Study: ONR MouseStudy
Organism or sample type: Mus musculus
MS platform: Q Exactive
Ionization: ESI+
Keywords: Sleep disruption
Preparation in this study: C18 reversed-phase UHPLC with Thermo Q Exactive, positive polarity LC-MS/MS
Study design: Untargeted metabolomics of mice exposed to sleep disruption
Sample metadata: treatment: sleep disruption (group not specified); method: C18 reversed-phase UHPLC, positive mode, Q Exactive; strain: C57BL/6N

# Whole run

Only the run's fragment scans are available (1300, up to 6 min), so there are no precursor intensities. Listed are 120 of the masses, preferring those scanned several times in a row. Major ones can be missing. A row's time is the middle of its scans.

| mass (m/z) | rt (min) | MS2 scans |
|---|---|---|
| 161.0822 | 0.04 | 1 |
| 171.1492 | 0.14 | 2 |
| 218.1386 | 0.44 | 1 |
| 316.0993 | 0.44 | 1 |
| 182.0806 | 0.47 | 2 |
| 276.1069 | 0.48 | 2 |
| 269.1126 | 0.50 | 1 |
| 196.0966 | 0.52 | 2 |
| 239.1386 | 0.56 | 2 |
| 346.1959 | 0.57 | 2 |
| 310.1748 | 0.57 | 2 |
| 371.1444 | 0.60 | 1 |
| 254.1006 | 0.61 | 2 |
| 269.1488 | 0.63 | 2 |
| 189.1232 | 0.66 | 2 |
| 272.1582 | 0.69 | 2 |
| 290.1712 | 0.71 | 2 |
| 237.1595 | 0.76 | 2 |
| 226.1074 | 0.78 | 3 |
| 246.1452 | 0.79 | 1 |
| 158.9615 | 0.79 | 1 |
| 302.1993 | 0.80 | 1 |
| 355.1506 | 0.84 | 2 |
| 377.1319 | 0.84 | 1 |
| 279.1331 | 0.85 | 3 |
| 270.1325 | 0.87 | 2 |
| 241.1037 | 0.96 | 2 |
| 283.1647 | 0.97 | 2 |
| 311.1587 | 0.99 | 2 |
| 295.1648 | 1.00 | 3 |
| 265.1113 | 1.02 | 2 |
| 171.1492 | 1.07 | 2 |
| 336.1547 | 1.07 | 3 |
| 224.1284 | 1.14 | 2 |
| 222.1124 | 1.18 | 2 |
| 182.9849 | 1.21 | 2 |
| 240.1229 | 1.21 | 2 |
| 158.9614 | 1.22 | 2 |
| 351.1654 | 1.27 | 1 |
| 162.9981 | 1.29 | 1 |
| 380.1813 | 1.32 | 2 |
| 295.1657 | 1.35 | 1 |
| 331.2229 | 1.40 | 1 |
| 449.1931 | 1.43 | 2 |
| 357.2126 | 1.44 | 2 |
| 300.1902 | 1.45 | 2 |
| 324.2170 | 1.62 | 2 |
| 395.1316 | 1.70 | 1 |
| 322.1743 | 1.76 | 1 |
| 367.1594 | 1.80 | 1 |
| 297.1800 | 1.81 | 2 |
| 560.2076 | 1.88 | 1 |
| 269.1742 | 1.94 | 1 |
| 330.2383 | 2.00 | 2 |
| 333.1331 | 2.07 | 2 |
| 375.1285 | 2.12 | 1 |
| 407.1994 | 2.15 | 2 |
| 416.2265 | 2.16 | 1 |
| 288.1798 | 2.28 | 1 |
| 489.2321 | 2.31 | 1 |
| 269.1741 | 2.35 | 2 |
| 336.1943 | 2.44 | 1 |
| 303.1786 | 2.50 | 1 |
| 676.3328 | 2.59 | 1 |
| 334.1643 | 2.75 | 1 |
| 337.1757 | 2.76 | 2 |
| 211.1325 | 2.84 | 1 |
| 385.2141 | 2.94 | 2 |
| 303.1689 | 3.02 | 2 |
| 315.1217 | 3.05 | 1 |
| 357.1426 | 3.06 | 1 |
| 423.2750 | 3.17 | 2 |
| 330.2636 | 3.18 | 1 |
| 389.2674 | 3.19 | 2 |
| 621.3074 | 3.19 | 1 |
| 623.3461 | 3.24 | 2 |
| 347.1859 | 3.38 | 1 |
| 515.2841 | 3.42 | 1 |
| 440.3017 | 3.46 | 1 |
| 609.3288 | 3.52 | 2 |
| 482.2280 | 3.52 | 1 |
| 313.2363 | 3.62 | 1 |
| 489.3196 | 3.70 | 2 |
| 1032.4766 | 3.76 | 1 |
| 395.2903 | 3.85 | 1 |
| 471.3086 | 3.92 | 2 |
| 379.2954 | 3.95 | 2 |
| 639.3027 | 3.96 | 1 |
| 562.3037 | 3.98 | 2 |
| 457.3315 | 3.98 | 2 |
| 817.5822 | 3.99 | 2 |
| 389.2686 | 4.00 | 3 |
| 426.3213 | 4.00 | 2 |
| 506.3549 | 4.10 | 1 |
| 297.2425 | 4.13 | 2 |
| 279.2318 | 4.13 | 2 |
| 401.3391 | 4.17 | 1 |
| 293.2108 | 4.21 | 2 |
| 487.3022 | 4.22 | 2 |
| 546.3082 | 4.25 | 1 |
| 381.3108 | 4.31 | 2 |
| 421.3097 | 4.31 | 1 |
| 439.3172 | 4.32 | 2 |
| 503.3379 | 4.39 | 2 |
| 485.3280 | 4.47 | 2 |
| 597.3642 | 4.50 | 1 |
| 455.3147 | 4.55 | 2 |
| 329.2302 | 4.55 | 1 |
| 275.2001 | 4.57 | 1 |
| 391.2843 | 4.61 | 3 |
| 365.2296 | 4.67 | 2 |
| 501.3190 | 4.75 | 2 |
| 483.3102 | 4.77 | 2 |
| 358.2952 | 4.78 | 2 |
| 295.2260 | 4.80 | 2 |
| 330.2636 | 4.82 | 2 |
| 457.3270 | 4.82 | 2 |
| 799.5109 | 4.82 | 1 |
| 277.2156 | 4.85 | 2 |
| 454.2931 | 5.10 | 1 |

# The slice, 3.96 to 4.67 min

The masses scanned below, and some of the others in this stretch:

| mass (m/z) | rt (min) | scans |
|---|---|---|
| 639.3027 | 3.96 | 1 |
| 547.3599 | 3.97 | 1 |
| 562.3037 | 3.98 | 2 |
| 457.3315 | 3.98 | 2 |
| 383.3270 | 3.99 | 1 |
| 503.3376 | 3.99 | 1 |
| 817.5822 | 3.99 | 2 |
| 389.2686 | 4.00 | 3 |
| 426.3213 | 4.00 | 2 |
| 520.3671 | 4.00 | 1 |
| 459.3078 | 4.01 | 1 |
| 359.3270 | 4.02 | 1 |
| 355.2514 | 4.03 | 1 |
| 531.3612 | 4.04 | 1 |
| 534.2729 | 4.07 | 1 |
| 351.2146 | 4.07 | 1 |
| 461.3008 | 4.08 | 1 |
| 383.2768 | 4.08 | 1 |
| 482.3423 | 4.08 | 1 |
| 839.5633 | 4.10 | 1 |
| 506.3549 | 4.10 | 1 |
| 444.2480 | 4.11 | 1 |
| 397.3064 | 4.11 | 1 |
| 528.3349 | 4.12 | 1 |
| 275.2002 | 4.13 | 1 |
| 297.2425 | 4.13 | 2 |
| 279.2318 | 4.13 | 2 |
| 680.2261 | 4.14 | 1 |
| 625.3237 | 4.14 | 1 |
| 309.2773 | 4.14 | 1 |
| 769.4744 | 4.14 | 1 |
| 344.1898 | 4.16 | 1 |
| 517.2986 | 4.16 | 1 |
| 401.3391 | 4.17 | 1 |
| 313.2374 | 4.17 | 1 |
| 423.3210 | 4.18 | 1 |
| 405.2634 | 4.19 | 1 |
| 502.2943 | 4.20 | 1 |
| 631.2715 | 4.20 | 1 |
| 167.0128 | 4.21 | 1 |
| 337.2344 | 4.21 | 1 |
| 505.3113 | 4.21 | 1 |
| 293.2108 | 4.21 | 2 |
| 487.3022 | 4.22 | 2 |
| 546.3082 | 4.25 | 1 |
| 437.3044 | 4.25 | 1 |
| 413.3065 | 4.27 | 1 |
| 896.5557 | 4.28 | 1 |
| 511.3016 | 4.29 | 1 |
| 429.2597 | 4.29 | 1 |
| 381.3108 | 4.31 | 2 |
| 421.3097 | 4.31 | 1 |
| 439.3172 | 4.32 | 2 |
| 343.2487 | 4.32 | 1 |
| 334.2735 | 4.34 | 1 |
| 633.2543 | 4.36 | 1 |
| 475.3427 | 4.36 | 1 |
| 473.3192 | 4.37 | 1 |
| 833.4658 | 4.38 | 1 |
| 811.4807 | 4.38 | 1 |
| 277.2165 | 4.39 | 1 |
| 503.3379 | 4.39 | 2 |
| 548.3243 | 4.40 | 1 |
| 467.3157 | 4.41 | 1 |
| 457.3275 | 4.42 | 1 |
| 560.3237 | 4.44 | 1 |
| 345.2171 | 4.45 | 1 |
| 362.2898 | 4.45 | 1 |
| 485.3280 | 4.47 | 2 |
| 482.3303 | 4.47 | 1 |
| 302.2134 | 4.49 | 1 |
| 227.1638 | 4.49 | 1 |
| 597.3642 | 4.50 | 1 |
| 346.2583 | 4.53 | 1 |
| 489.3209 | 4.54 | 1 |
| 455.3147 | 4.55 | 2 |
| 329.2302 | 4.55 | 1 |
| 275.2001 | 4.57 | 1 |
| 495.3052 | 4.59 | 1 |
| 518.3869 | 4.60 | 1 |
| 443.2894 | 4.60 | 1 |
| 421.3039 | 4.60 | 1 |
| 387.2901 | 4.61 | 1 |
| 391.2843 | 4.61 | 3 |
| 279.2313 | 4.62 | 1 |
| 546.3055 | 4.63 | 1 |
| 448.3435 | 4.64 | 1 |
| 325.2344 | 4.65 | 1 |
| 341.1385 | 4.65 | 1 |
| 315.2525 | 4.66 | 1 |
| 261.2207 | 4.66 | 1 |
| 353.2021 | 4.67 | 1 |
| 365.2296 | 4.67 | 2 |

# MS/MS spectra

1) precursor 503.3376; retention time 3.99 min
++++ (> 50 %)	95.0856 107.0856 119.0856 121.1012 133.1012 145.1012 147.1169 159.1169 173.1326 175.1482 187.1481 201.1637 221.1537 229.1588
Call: C30H46O6, [M+H]+: ilexgeninA or an isomer (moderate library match). CC1CCC2(C(=O)O)CCC3(C)C(=CCC4C5(C)CCC(O)C(C)(C(=O)O)C5CCC43C)C2C1(C)O. (Lipids and lipid-like molecules / Prenol lipids).
Assigned peaks: 221.1537 C14H21O2+; 201.1637 C15H21+; 187.1481 C14H19+; 175.1482 C13H19+; 173.1326 C13H17+; 159.1169 C12H15+; 147.1169 C11H15+; 145.1012 C11H13+; 133.1012 C10H13+; 121.1012 C9H13+; 119.0856 C9H11+; 107.0856 C8H11+; 95.0856 C7H11+

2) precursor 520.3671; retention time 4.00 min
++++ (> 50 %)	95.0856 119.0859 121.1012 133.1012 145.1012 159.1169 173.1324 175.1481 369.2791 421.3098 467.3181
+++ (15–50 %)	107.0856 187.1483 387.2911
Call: Elutes with scan 1, and the two masses fit one molecule, C30H46O6, as [M+H]+ there and [M+NH4]+ here. The ion is then C30H50NO6+.
Assigned peaks: 467.3181 C30H43O4+ (loss of 2 H2O + NH3); 421.3098 C29H41O2+; 387.2911 C25H39O3+ (loss of C5H11NO3); 369.2791 C25H37O2+ (loss of C5H13NO4); 187.1483 C14H19+; 175.1481 C13H19+; 173.1324 C13H17+; 159.1169 C12H15+; 145.1012 C11H13+; 133.1012 C10H13+; 121.1012 C9H13+; 119.0859 C9H11+; 107.0856 C8H11+; 95.0856 C7H11+

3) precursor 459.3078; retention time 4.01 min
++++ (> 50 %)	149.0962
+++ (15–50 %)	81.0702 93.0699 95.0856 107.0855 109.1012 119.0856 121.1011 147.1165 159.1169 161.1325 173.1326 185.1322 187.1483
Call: Likely formula C28H42O5 ([M+H]+, ion C28H43O5+). (p = 0.75).
Assigned peaks: 187.1483 C14H19+; 185.1322 C14H17+; 173.1326 C13H17+; 161.1325 C12H17+; 159.1169 C12H15+; 149.0962 C10H13O+; 147.1165 C11H15+; 121.1011 C9H13+; 119.0856 C9H11+; 109.1012 C8H13+; 107.0855 C8H11+; 95.0856 C7H11+; 93.0699 C7H9+; 81.0702 C6H9+

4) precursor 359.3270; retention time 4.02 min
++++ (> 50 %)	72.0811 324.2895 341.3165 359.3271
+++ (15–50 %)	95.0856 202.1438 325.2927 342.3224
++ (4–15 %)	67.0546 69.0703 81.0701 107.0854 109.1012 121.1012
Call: Likely formula C20H42N2O3 ([M+H]+, ion C20H43N2O3+). (p = 0.98).
Assigned peaks: 359.3271 precursor; 341.3165 C20H41N2O2+ (loss of H2O); 324.2895 C20H38NO2+ (loss of H2O + NH3); 202.1438 C10H20NO3+ (loss of C10H23N); 121.1012 C9H13+; 109.1012 C8H13+; 107.0854 C8H11+; 95.0856 C7H11+; 81.0701 C6H9+; 72.0811 C4H10N+; 69.0703 C5H9+; 67.0546 C5H7+
Ranked candidates for C20H42N2O3 [M+H]+: NCCCCNC(=O)CCCCCCCCC(O)CCCCCCO (in silico) (0.09); NCCCCNC(=O)CCCCCCCC(O)CCCCCCCO (in silico) (0.07); something else (0.84)

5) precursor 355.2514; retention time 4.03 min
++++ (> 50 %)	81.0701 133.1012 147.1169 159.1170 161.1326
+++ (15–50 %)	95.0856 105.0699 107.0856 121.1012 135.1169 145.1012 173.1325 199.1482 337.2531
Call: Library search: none. Formula candidates: C19H36N2O2P+, score 0.12. By mass alone: 161.1326 C12H17+, 147.1169 C11H15+, 145.1012 C11H13+, 135.1169 C10H15+, 133.1012 C10H13+, 121.1012 C9H13+, 107.0856 C8H11+, 105.0699 C8H9+, 95.0856 C7H11+, 81.0701 C6H9+.

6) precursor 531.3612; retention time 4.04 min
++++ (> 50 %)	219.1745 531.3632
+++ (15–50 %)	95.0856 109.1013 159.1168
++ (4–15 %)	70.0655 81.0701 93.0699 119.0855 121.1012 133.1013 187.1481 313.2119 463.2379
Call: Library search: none. Formula candidates: C31H51N2O3S+, score 0.10. By mass alone: 159.1168 C12H15+, 133.1013 C10H13+, 121.1012 C9H13+, 119.0855 C9H11+, 109.1013 C8H13+, 95.0856 C7H11+, 93.0699 C7H9+, 81.0701 C6H9+, 70.0655 C4H8N+. Often a marker: 70.0655 (proline immonium); isomers are possible.

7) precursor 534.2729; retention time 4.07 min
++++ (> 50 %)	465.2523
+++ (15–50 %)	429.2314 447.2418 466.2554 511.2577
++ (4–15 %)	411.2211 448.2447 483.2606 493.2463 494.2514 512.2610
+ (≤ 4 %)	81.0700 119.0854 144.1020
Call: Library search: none. Formula candidates: C25H44NO9S+, score 0.27.

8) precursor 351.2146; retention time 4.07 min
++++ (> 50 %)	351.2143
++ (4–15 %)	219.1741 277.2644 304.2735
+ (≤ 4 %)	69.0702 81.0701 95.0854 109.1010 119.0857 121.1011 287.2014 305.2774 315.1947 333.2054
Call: Likely formula C20H30O5 ([M+H]+, ion C20H31O5+). A better scan would help confirm this. (p = 0.84).
Assigned peaks: 351.2143 precursor; 333.2054 C20H29O4+ (loss of H2O); 315.1947 C20H27O3+ (loss of 2 H2O); 287.2014 C19H27O2+ (loss of CH2O2 + H2O); 219.1741 C15H23O+ (loss of C5H8O4); 121.1011 C9H13+; 119.0857 C9H11+; 109.1010 C8H13+; 95.0854 C7H11+; 81.0701 C6H9+; 69.0702 C5H9+

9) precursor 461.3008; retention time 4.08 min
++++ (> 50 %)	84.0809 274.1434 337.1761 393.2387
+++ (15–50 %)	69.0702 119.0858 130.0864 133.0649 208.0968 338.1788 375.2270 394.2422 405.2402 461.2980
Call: Ion formula C26H41N2O5+; adduct and structure open. (p = 0.98).
Assigned peaks: 461.2980 precursor; 405.2402 C22H33N2O5+ (loss of C4H8); 393.2387 C21H33N2O5+ (loss of C5H8); 375.2270 C21H31N2O4+ (loss of C5H10O); 337.1761 C17H25N2O5+ (loss of C9H16); 274.1434 C16H20NO3+ (loss of C10H21NO2); 208.0968 C11H14NO3+; 133.0649 C9H9O+; 130.0864 C6H12NO2+; 119.0858 C9H11+; 84.0809 C5H10N+; 69.0702 C5H9+

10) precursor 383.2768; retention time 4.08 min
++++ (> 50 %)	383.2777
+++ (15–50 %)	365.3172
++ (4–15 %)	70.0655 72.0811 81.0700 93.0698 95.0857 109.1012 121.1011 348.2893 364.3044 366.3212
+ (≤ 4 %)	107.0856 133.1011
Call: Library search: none. No formula scored well. By mass alone: 133.1011 C10H13+, 121.1011 C9H13+, 109.1012 C8H13+, 107.0856 C8H11+, 95.0857 C7H11+, 93.0698 C7H9+, 81.0700 C6H9+, 72.0811 C4H10N+, 70.0655 C4H8N+. Often a marker: 70.0655 (proline immonium); isomers are possible.

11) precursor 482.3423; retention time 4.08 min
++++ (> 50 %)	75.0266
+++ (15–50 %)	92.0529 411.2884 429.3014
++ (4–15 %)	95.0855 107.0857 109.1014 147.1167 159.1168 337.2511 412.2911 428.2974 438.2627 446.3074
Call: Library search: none. No formula scored well. By mass alone: 159.1168 C12H15+, 147.1167 C11H15+, 109.1014 C8H13+, 107.0857 C8H11+, 95.0855 C7H11+.

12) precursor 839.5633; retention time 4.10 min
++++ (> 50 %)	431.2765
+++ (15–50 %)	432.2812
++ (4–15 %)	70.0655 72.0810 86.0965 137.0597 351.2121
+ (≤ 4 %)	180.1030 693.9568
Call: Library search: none. No formula scored well. By mass alone: 86.0965 C5H12N+, 70.0655 C4H8N+.

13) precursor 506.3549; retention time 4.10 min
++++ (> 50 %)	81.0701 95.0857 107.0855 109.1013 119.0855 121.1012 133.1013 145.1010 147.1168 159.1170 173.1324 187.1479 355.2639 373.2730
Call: Likely formula C30H48O6 ([M+H]+, ion C30H49O6+). The selected precursor is its M+1 isotope peak. (p = 0.70)

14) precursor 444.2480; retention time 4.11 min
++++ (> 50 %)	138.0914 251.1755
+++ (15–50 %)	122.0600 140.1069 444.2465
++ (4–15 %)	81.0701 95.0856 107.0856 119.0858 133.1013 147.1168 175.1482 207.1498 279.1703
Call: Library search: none. Formula candidates: C24H34N3O5+, score 0.23. By mass alone: 147.1168 C11H15+, 133.1013 C10H13+, 119.0858 C9H11+, 107.0856 C8H11+, 95.0856 C7H11+, 81.0701 C6H9+.

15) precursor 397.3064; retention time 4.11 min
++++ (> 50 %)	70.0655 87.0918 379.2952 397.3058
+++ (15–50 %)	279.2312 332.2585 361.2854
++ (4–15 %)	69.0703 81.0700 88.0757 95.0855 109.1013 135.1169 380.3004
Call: Best ion formula, uncertain: C22H41N2O4+. (p = 0.73).
Assigned peaks: 397.3058 precursor; 379.2952 C22H39N2O3+ (loss of H2O); 361.2854 C22H37N2O2+ (loss of 2 H2O); 332.2585 C21H34NO2+; 279.2312 C18H31O2+ (loss of C4H10N2O2); 135.1169 C10H15+; 109.1013 C8H13+; 95.0855 C7H11+; 88.0757 C4H10NO+; 87.0918 C4H11N2+; 81.0700 C6H9+; 70.0655 C4H8N+; 69.0703 C5H9+

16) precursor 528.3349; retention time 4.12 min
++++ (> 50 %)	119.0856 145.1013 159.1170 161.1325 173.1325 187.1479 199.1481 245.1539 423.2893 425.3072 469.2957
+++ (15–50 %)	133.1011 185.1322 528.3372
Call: Best ion formula, uncertain: C28H50NO6S+. (p = 0.73). Likely class: Steroids and steroid derivatives.
Assigned peaks: 528.3372 precursor; 469.2957 C26H45O5S+ (loss of C2H5NO); 423.2893 C28H39O3+; 245.1539 C16H21O2+; 199.1481 C15H19+; 187.1479 C14H19+; 185.1322 C14H17+; 173.1325 C13H17+; 161.1325 C12H17+; 159.1170 C12H15+; 145.1013 C11H13+; 133.1011 C10H13+; 119.0856 C9H11+

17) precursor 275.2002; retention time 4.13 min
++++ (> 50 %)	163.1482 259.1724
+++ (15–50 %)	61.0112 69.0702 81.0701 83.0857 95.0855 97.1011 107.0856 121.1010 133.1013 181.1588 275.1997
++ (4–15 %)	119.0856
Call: Ion formula C18H27O2+; adduct and structure open. (p = 1.00).
Assigned peaks: 275.1997 precursor; 181.1588 C12H21O+ (loss of C6H6O); 163.1482 C12H19+ (loss of C6H8O2); 133.1013 C10H13+ (loss of C8H14O2); 121.1010 C9H13+ (loss of C9H14O2); 119.0856 C9H11+ (loss of C9H16O2); 107.0856 C8H11+ (loss of C10H16O2); 97.1011 C7H13+ (loss of C11H14O2); 95.0855 C7H11+ (loss of C11H16O2); 83.0857 C6H11+ (loss of C12H16O2); 81.0701 C6H9+ (loss of C12H18O2); 69.0702 C5H9+

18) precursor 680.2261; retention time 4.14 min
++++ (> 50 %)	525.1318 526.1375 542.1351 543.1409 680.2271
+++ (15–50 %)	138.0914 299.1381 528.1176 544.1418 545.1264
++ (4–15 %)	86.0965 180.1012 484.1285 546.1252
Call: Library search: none. No formula scored well. By mass alone: 86.0965 C5H12N+.

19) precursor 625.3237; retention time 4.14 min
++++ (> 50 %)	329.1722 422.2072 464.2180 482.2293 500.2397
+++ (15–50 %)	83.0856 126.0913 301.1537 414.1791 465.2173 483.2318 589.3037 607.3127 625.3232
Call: Likely formula C33H44N4O8 ([M+H]+, ion C33H45N4O8+). (p = 0.96). Likely class: Tetrapyrroles and derivatives.
Assigned peaks: 625.3232 precursor; 607.3127 C33H43N4O7+ (loss of H2O); 589.3037 C33H41N4O6+ (loss of 2 H2O); 500.2397 C26H34N3O7+ (loss of C7H11NO); 482.2293 C26H32N3O6+ (loss of C7H13NO2); 465.2173 C30H29N2O3+; 464.2180 C26H30N3O5+ (loss of C7H15NO3); 422.2072 C24H28N3O4+; 414.1791 C22H26N2O6+•; 329.1722 C15H25N2O6+; 301.1537 C17H21N2O3+; 126.0913 C7H12NO+; 83.0856 C6H11+

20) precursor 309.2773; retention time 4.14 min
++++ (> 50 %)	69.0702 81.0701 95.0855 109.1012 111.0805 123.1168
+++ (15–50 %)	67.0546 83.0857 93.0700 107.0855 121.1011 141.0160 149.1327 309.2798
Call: Ion formula C20H37O2+; adduct and structure open. (p = 1.00). Likely class: Fatty Acyls.
Assigned peaks: 309.2798 precursor; 149.1327 C11H17+ (loss of C9H20O2); 123.1168 C9H15+ (loss of C11H22O2); 121.1011 C9H13+ (loss of C11H24O2); 111.0805 C7H11O+ (loss of C13H26O); 109.1012 C8H13+; 107.0855 C8H11+; 95.0855 C7H11+; 93.0700 C7H9+; 83.0857 C6H11+; 81.0701 C6H9+; 69.0702 C5H9+; 67.0546 C5H7+

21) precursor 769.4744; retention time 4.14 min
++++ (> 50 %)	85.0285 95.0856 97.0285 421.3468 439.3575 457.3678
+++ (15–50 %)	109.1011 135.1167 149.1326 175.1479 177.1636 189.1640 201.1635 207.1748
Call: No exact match. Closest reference: Cauloside C, CC1(C)CCC2(C(=O)O)CCC3(C)C(=CCC4C5(C)CCC(OC6OCC(O)C(O)C6OC6OC(CO)C(O)C(O)C6O)C(C)(CO)C5CCC43C)C2C1 ([M+H]+ 767.4576), shifted by +2.0157 (+H2). That gives C41H68O13 ([M+H]+). The formula is firmer than the structure.
Assigned peaks: 457.3678 C30H49O3+; 439.3575 C30H47O2+; 207.1748 C14H23O+; 201.1635 C15H21+; 189.1640 C14H21+; 177.1636 C13H21+; 175.1479 C13H19+; 149.1326 C11H17+; 135.1167 C10H15+; 109.1011 C8H13+; 97.0285 C5H5O2+; 95.0856 C7H11+; 85.0285 C4H5O2+

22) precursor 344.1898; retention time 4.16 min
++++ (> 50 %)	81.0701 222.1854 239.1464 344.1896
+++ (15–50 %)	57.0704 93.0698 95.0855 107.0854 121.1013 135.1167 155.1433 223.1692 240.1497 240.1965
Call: Likely formula C17H29NO4S ([M+H]+, ion C17H30NO4S+). (p = 0.75). Likely class: Carboxylic acids and derivatives.
Assigned peaks: 344.1896 precursor; 240.1965 C14H26NO2+ (loss of C3H4O2S); 239.1464 C14H23OS+ (loss of C3H7NO3); 223.1692 C14H23O2+ (loss of C3H7NO2S); 222.1854 C14H24NO+ (loss of C3H6O3S); 155.1433 C10H19O+ (loss of C7H11NO3S); 135.1167 C10H15+; 121.1013 C9H13+; 107.0854 C8H11+; 95.0855 C7H11+; 93.0698 C7H9+; 81.0701 C6H9+; 57.0704 C4H9+

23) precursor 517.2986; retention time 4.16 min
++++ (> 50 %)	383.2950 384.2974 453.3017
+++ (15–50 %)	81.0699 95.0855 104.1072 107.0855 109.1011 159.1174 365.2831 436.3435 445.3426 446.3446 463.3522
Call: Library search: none. No formula scored well. By mass alone: 159.1174 C12H15+, 109.1011 C8H13+, 107.0855 C8H11+, 104.1072 C5H14NO+, 95.0855 C7H11+, 81.0699 C6H9+. Often a marker: 104.1072 (choline); isomers are possible.

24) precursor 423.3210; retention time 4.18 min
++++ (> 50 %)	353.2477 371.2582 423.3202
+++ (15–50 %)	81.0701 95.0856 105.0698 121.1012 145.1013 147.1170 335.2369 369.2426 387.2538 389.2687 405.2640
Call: Ion formula C22H44N2NaO4+; adduct and structure open. This ion alone may not settle the call.

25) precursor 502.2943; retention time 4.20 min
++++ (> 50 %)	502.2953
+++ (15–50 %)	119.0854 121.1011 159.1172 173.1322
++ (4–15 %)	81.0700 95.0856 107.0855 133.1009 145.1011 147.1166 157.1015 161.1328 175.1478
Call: Likely formula C27H45NO4S ([M+Na]+, ion C27H45NNaO4S+). (p = 0.89). Likely class: Steroids and steroid derivatives. This ion alone may not settle the call.
Assigned peaks: 502.2953 precursor; 175.1478 C13H19+; 173.1322 C13H17+; 161.1328 C12H17+; 159.1172 C12H15+; 157.1015 C12H13+; 147.1166 C11H15+; 145.1011 C11H13+; 133.1009 C10H13+; 121.1011 C9H13+; 119.0854 C9H11+; 107.0855 C8H11+; 95.0856 C7H11+; 81.0700 C6H9+

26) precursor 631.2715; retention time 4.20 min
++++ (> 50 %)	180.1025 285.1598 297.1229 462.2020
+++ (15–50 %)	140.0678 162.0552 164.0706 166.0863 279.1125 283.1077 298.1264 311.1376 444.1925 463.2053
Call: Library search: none. No formula scored well.

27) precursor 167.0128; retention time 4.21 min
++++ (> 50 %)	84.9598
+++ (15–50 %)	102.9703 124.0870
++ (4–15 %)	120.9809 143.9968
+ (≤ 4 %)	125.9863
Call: Probably not a sample metabolite as such: calcium adduct ion, CaC5H7N2O2+. (p = 0.86)

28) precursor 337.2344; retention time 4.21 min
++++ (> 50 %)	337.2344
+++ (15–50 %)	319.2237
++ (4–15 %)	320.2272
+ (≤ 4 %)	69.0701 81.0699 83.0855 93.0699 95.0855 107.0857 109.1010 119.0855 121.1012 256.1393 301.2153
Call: Likely formula C18H34O4 ([M+Na]+, ion C18H34NaO4+). (p = 0.71).
Assigned peaks: 337.2344 precursor; 319.2237 C18H32NaO3+ (loss of H2O); 121.1012 C9H13+; 119.0855 C9H11+; 109.1010 C8H13+; 107.0857 C8H11+; 95.0855 C7H11+; 93.0699 C7H9+; 83.0855 C6H11+; 81.0699 C6H9+; 69.0701 C5H9+

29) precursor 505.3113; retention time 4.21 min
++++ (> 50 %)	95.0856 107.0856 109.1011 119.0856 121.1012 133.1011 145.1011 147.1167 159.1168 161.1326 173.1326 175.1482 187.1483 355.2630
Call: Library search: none. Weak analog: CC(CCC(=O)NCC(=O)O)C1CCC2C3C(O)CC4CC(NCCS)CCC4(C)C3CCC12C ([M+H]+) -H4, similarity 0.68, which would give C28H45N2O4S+. Formula candidates: C24H45N2O9+, score 0.52. Top candidate: [M+H]+ of C24H44N2O9. Under C24H45N2O9+: fragments: 187.1483 C14H19+, 175.1482 C13H19+, 173.1326 C13H17+, 161.1326 C12H17+, 159.1168 C12H15+, 147.1167 C11H15+, 145.1011 C11H13+, 133.1011 C10H13+, 121.1012 C9H13+, 119.0856 C9H11+, 109.1011 C8H13+, 107.0856 C8H11+, 95.0856 C7H11+.

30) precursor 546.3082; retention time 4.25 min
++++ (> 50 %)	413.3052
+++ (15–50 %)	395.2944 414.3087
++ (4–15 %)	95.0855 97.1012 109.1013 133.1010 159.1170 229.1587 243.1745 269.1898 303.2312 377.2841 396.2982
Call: Best ion formula, uncertain: C27H48NO8S+.

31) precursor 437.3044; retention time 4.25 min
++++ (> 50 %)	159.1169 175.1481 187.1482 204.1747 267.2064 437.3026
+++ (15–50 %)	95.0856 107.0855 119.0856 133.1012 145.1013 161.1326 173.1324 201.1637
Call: Ion formula C29H41O3+; adduct and structure open. A better scan would help confirm this. (p = 0.95).
Assigned peaks: 437.3026 precursor; 201.1637 C15H21+; 187.1482 C14H19+; 175.1481 C13H19+; 173.1324 C13H17+; 161.1326 C12H17+; 159.1169 C12H15+; 145.1013 C11H13+; 133.1012 C10H13+; 119.0856 C9H11+; 107.0855 C8H11+; 95.0856 C7H11+

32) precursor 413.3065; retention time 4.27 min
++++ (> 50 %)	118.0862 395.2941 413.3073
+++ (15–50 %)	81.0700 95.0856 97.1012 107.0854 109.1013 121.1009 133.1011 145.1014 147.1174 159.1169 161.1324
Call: Ion formula C27H41O3+; adduct and structure open. (p = 0.92). Likely class: Steroids and steroid derivatives.
Assigned peaks: 413.3073 precursor; 395.2941 C27H39O2+ (loss of H2O); 161.1324 C12H17+; 159.1169 C12H15+; 147.1174 C11H15+; 145.1014 C11H13+; 133.1011 C10H13+; 121.1009 C9H13+; 109.1013 C8H13+; 107.0854 C8H11+; 97.1012 C7H13+; 95.0856 C7H11+; 81.0700 C6H9+

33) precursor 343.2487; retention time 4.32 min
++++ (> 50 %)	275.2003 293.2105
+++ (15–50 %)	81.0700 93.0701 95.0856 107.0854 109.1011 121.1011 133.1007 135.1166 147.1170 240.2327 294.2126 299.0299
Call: Likely formula C19H34O5 ([M+H]+, ion C19H35O5+). (p = 0.87).
Assigned peaks: 293.2105 C18H29O3+; 275.2003 C18H27O2+; 147.1170 C11H15+; 135.1166 C10H15+; 133.1007 C10H13+; 121.1011 C9H13+; 109.1011 C8H13+; 107.0854 C8H11+; 95.0856 C7H11+; 93.0701 C7H9+; 81.0700 C6H9+
Ranked candidates for C19H34O5 [M+H]+: 13-Hydroxy-9-methoxy-10-oxo-11-octadecenoic acid, CCCCCC(O)C=CC(=O)C(CCCCCCCC(=O)O)OC (0.09); something else (0.91)

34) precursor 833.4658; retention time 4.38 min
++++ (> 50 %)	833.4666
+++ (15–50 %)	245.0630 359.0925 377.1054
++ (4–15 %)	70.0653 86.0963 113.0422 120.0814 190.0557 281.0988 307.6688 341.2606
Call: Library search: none. No formula scored well. By mass alone: 120.0814 C8H10N+, 86.0963 C5H12N+, 70.0653 C4H8N+. Often a marker: 120.0814 (phenylalanine immonium), 86.0963 (leucine or isoleucine immonium), 70.0653 (proline immonium); isomers are possible.

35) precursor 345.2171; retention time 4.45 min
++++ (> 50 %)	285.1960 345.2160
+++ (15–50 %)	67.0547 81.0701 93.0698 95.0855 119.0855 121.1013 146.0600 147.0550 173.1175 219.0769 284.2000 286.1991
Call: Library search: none. Formula candidates: C20H29N2O3+, score 0.53. Top candidate: [M+H]+ of C20H28N2O3. Under C20H29N2O3+: fragment formulas: 285.1960 C18H25N2O+, 284.2000 C19H26NO+, 219.0769 C11H11N2O3+, 173.1175 C9H17O3+, 147.0550 C8H7N2O+, 146.0600 C9H8NO+, 121.1013 C9H13+, 119.0855 C9H11+, 95.0855 C7H11+, 93.0698 C7H9+, 81.0701 C6H9+, 67.0547 C5H7+. Mass differences fit C2H4O2 to 285.1960.

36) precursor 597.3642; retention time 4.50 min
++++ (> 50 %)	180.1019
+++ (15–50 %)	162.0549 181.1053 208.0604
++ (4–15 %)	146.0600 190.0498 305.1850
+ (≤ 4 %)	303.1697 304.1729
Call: Tentatively Stercobilinogen, CCC1C(=O)NC(Cc2[nH]c(Cc3[nH]c(CC4NC(=O)C(C)C4CC)c(C)c3CCC(=O)O)c(CCC(=O)O)c2C)C1C (C33H48N4O6, [M+H]+). (p = 0.67). Likely class: Tetrapyrroles and derivatives. A better scan would help confirm this.
Assigned peaks: 305.1850 C17H25N2O3+; 208.0604 C10H10NO4+; 190.0498 C10H8NO3+; 180.1019 C10H14NO2+; 162.0549 C9H8NO2+; 146.0600 C9H8NO+
Ranked candidates for C33H48N4O6 [M+H]+: Stercobilinogen, CCC1C(=O)NC(Cc2[nH]c(Cc3[nH]c(CC4NC(=O)C(C)C4CC)c(C)c3CCC(=O)O)c(CCC(=O)O)c2C)C1C (0.67); something else (0.33)

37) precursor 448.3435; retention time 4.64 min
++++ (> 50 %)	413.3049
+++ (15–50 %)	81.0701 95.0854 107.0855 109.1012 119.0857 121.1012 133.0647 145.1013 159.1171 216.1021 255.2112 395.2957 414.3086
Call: Ion formula C27H46NO4+; adduct and structure open. (p = 0.91). Likely class: Steroids and steroid derivatives. A better scan would help confirm this.
Assigned peaks: 413.3049 C27H41O3+ (loss of H2O + NH3); 395.2957 C27H39O2+ (loss of 2 H2O + NH3); 255.2112 C19H27+ (loss of C8H19NO4); 216.1021 C13H14NO2+; 159.1171 C12H15+; 145.1013 C11H13+; 133.0647 C9H9O+; 121.1012 C9H13+; 119.0857 C9H11+; 109.1012 C8H13+; 107.0855 C8H11+; 95.0854 C7H11+; 81.0701 C6H9+

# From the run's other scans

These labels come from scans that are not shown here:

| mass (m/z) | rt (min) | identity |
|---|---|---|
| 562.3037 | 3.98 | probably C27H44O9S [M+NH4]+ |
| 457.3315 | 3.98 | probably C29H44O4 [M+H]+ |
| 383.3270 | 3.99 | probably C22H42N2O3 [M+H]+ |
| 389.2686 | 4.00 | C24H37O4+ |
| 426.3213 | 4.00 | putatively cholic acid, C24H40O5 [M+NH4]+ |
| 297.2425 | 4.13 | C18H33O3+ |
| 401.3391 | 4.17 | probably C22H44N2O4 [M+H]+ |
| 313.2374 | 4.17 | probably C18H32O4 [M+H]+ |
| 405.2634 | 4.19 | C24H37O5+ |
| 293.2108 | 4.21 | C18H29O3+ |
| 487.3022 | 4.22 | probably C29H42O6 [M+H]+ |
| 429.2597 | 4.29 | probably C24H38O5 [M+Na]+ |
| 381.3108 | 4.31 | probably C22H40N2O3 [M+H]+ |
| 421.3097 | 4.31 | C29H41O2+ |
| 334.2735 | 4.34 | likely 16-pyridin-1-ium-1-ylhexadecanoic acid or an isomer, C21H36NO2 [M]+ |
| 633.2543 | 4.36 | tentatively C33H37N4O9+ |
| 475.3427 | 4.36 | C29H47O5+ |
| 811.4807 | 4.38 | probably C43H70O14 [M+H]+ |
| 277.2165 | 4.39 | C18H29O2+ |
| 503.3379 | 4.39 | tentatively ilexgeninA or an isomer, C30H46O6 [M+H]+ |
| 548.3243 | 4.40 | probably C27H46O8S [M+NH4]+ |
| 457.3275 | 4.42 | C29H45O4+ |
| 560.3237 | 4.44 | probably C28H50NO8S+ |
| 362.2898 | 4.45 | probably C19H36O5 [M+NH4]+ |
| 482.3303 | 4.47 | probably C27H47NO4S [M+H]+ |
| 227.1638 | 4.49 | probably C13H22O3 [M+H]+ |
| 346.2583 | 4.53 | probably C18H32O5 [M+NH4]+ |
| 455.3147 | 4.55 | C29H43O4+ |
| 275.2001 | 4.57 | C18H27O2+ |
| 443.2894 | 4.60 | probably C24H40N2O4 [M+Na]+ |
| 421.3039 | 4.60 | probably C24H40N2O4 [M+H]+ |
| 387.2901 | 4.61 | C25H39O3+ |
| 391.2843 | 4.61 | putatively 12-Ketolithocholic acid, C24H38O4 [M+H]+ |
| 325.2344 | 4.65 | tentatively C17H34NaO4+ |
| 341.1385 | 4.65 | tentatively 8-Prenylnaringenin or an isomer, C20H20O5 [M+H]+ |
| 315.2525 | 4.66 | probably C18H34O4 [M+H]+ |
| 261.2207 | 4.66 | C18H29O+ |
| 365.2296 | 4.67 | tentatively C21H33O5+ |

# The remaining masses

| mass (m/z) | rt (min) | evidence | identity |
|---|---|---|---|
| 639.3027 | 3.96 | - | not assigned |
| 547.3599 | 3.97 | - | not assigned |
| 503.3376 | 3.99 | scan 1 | tentatively ilexgeninA or an isomer, C30H46O6 [M+H]+ |
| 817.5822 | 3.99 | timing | probably [2M+H]+ of the molecule that gives 426.3213 (putatively cholic acid) |
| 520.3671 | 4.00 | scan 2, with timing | probably [M+NH4]+ of the molecule that gives 503.3376 (tentatively ilexgeninA or an isomer) |
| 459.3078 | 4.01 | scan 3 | probably C28H42O5 [M+H]+ |
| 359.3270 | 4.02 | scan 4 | probably C20H42N2O3 [M+H]+ |
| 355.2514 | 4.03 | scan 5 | not assigned |
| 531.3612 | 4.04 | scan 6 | not assigned |
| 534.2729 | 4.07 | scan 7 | not assigned |
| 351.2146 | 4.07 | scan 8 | probably C20H30O5 [M+H]+ |
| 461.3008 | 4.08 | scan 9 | C26H41N2O5+ |
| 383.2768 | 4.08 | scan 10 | not assigned |
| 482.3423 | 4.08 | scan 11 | not assigned |
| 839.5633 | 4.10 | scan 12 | not assigned |
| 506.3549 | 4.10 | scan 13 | perhaps an isotope peak of C30H49O6+ |
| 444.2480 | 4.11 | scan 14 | not assigned |
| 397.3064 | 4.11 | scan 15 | tentatively C22H41N2O4+ |
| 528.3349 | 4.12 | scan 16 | tentatively C28H50NO6S+ |
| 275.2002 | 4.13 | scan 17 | C18H27O2+ |
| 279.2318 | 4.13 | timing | probably [M+H-2H2O]+ of the molecule that gives 337.2344 (C18H34O4) |
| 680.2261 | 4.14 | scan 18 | not assigned |
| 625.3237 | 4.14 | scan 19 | probably C33H44N4O8 [M+H]+ |
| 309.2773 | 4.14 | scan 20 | C20H37O2+ |
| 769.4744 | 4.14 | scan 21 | probably C41H68O13 [M+H]+ |
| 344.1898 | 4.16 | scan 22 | probably C17H29NO4S [M+H]+ |
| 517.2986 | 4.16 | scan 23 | not assigned |
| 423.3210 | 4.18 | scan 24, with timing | probably [M+Na]+ of the molecule that gives 401.3391 (C22H44N2O4) |
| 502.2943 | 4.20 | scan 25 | probably C27H45NO4S [M+Na]+ |
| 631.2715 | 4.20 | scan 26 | not assigned |
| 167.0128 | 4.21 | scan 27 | probably a calcium adduct ion |
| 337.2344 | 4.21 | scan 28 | probably C18H34O4 [M+Na]+ |
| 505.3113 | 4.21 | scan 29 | not assigned |
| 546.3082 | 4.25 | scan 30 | tentatively C27H48NO8S+ |
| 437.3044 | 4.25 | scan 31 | probably C29H41O3+ |
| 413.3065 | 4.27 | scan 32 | C27H41O3+ |
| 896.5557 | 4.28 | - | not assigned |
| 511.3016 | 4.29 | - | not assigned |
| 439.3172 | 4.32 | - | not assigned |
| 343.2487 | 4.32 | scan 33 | probably C19H34O5 [M+H]+ |
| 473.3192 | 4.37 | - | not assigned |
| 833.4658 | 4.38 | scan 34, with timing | probably [M+Na]+ of the molecule that gives 811.4807 (C43H70O14) |
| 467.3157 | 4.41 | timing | probably [M+H-2H2O]+ of the molecule that gives 503.3379 (tentatively ilexgeninA or an isomer) |
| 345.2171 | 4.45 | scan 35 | not assigned |
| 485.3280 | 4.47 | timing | probably [M+H-H2O]+ of the molecule that gives 503.3379 (tentatively ilexgeninA or an isomer) |
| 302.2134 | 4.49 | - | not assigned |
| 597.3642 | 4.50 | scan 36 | tentatively Stercobilinogen, C33H48N4O6 [M+H]+ |
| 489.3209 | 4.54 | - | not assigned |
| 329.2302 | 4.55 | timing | probably [M+H]+ of the molecule that gives 346.2583 (C18H32O5) |
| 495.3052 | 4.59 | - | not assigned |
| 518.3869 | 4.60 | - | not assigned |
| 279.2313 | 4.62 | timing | probably [M+H-2H2O]+ of the molecule that gives 315.2525 (C18H34O4) |
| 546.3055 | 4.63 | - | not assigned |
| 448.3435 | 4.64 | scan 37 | probably C27H46NO4+ |
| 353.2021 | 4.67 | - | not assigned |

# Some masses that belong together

- At 3.99 min, 2 masses probably come from one molecule, tentatively ilexgeninA or an isomer (C30H46O6): 503.3376 [M+H]+ and 520.3671 [M+NH4]+.
- At 4.00 min, 2 masses probably come from one molecule, putatively cholic acid (C24H40O5): 426.3213 [M+NH4]+ and 817.5822 [2M+H]+.
- At 4.17 min, 2 masses probably come from one molecule, C22H44N2O4: 401.3391 [M+H]+ and 423.3210 [M+Na]+.
- At 4.21 min, 2 masses probably come from one molecule, C18H34O4: 337.2344 [M+Na]+ and 279.2318 [M+H-2H2O]+.
- At 4.38 min, 2 masses probably come from one molecule, C43H70O14: 811.4807 [M+H]+ and 833.4658 [M+Na]+.
- At 4.39 min, 3 masses probably come from one molecule, tentatively ilexgeninA or an isomer (C30H46O6): 503.3379 [M+H]+, 485.3280 [M+H-H2O]+ and 467.3157 [M+H-2H2O]+.
- At 4.53 min, 2 masses probably come from one molecule, C18H32O5: 346.2583 [M+NH4]+ and 329.2302 [M+H]+.
- At 4.66 min, 2 masses probably come from one molecule, C18H34O4: 315.2525 [M+H]+ and 279.2313 [M+H-2H2O]+.